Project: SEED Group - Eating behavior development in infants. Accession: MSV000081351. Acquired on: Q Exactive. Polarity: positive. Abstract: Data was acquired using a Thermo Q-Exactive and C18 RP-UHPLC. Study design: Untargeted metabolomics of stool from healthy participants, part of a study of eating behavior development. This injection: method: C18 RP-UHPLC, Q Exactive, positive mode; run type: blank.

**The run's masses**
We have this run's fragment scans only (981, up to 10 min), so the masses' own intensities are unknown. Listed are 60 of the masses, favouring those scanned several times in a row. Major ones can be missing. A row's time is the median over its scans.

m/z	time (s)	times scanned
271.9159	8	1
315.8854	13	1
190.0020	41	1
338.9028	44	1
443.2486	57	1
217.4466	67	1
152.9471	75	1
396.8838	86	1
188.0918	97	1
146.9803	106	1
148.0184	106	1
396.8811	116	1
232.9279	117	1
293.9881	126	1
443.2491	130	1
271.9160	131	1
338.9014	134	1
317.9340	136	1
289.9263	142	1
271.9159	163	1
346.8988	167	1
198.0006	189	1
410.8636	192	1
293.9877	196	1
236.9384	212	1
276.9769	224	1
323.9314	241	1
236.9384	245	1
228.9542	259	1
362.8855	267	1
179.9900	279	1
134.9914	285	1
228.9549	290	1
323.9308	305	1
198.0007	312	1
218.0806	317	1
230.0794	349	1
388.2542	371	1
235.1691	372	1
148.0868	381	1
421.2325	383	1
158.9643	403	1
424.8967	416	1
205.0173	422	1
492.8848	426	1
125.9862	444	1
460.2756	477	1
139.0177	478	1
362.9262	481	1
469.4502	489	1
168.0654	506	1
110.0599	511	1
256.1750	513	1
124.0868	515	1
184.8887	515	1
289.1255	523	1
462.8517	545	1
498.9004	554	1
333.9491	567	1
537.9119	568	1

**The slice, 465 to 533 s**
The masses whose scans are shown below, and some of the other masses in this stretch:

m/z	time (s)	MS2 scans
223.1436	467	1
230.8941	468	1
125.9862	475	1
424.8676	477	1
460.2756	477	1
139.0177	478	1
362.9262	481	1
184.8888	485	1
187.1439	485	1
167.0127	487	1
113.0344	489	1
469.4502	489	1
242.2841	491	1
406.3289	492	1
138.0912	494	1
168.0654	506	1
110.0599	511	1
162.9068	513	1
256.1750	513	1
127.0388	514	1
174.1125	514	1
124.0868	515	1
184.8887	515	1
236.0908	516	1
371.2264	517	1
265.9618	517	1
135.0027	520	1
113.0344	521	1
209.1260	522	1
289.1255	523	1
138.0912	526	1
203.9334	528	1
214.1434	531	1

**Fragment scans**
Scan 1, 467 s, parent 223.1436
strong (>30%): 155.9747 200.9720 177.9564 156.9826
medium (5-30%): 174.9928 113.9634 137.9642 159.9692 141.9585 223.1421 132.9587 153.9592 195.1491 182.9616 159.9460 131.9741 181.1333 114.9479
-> Ion formula probably C12H19N2O2+. This spectrum alone may not be enough to confirm it. Some main peaks are unassigned, so the spectrum may be mixed.

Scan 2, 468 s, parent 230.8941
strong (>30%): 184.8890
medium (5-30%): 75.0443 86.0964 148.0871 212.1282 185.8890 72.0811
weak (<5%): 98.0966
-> Mass differences fit CH2O2 to 184.8890. No formula scored well. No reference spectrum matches.

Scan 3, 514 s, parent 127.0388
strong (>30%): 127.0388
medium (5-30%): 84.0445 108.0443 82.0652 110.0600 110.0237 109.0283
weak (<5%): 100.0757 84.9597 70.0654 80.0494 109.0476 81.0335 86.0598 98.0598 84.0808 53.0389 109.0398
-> Mass differences fit H2O to 109.0283, CH2O2 to 81.0335. Low-mass fragments fit 109.0283 C6H5O2+, 81.0335 C5H5O+, 53.0389 C4H5+. No formula scored well. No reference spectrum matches.

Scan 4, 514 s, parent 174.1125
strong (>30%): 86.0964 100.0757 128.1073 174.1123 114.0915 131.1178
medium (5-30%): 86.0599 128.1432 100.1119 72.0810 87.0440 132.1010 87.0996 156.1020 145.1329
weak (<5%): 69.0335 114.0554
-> Likely formula C8H15NO3 ([M+H]+, ion C8H16NO3+). Estimated probability 0.99. Class: Carboxylic acids and derivatives.
Peak formulas, by exact mass:
69.0335 C4H5O+
72.0810 C4H10N+
86.0599 C4H8NO+ (loss of C4H8O2)
86.0964 C5H12N+ (loss of C3H4O3)
87.0440 C4H7O2+ (loss of C4H9NO)
100.0757 C5H10NO+ (loss of C3H6O2)
100.1119 C6H14N+ (loss of C2H2O3)
114.0554 C5H8NO2+ (loss of C3H8O)
114.0915 C6H12NO+ (loss of C2H4O2)
128.1073 C7H14NO+ (loss of CH2O2)
132.1010 C6H14NO2+ (loss of C2H2O)
156.1020 C8H14NO2+ (loss of H2O)
174.1123 precursor
Structure candidates for C8H15NO3 [M+H]+, most likely first:
0.30 N-acetyl-l-leucine, CC(=O)NC(CC(C)C)C(=O)O
0.07 N-Acetyl-allo-isoleucine, CCC(C)C(NC(C)=O)C(=O)O
0.04 N-acetyl-d-norleucine, CCCCC(NC(C)=O)C(=O)O
0.59 none of these

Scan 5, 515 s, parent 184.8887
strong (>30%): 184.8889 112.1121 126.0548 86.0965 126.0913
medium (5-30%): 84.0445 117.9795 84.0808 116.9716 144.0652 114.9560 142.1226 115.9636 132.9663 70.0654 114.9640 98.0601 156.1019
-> No formula scored well. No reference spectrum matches.

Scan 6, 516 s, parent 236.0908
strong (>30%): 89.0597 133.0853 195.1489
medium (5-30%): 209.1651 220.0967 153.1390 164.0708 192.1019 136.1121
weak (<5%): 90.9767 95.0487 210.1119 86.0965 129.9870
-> Low-mass fragments fit 136.1121 C9H14N+, 89.0597 C4H9O2+. Often a marker: 89.0597 (polyethylene glycol unit); isomers are possible. No formula scored well. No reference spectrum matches.

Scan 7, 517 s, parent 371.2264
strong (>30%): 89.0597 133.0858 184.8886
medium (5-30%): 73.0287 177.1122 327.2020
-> [M+H]+ of C16H34O9, probably Octaethylene glycol, OCCOCCOCCOCCOCCOCCOCCOCCO. Estimated probability 0.89. Class: Organooxygen compounds.
Peak formulas, by exact mass:
73.0287 C3H5O2+
89.0597 C4H9O2+ (piece *CCOCCO)
133.0858 C6H13O3+ (piece *CCOCCOCCO)
177.1122 C8H17O4+ (piece *CCOCCOCCOCCO)
327.2020 C14H31O8+ (loss of C2H4O)
Structure candidates for C16H34O9 [M+H]+, most likely first:
0.89 Octaethylene glycol, OCCOCCOCCOCCOCCOCCOCCOCCO
0.11 none of these

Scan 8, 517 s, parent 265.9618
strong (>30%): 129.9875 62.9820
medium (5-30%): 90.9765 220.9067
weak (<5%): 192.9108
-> Likely inorganic or metal-containing ion. Estimated probability 0.80.

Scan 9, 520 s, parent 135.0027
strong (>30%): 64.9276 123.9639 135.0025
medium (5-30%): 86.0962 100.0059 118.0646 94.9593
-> Likely inorganic or metal-containing ion. Estimated probability 0.80.

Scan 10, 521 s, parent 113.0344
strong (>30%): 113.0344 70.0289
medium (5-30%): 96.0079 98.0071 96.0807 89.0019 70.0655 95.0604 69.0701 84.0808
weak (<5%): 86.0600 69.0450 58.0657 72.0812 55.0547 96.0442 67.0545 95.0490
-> [M+H]+ of C4H4N2O2; best candidate, uncertain: Uracil, O=c1cc[nH]c(=O)[nH]1.

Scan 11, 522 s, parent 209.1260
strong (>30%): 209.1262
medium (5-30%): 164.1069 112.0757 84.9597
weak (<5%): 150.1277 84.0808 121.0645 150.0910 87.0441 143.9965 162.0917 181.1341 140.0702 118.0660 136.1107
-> Composition C9H18N2NaO2+; not identified further. This ion alone may not settle the call.

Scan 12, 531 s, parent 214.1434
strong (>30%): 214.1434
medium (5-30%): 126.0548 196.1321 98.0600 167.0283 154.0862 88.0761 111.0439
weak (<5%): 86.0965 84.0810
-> Composition C11H20NO3+; not identified further. Estimated probability 1.00.
Peak formulas, by exact mass:
84.0810 C5H10N+
86.0965 C5H12N+
88.0761 C4H10NO+
98.0600 C5H8NO+
111.0439 C6H7O2+
126.0548 C6H8NO2+ (loss of C5H12O)
154.0862 C8H12NO2+ (loss of C3H8O)
214.1434 precursor

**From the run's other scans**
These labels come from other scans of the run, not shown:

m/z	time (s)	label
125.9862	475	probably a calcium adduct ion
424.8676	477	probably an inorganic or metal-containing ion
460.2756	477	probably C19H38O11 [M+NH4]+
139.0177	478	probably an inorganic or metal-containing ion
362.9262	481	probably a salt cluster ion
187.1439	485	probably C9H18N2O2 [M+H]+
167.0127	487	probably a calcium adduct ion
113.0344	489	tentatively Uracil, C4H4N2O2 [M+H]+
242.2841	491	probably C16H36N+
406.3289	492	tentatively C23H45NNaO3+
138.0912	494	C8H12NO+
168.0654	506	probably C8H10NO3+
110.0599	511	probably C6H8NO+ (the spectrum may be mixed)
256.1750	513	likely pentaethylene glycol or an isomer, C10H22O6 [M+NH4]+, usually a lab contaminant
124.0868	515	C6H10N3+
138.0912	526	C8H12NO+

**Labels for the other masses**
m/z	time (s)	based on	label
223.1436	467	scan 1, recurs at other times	tentatively C12H19N2O2+ (the spectrum may be mixed) (perhaps background, or a peak's tail)
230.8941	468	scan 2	not assigned
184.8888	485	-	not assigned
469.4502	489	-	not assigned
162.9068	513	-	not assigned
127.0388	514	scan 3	not assigned
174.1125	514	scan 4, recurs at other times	probably C8H15NO3 [M+H]+ (perhaps background, or a peak's tail)
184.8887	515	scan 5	not assigned
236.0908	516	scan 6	not assigned
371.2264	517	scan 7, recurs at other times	likely Octaethylene glycol, C16H34O9 [M+H]+, usually a lab contaminant (perhaps background, or a peak's tail)
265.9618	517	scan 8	probably an inorganic or metal-containing ion
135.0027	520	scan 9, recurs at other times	probably an inorganic or metal-containing ion (perhaps background, or a peak's tail)
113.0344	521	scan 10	tentatively Uracil, C4H4N2O2 [M+H]+
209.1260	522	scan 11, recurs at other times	probably C9H18N2NaO2+ (perhaps background, or a peak's tail)
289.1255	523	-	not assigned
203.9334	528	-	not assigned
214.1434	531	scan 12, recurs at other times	C11H20NO3+ (perhaps background, or a peak's tail)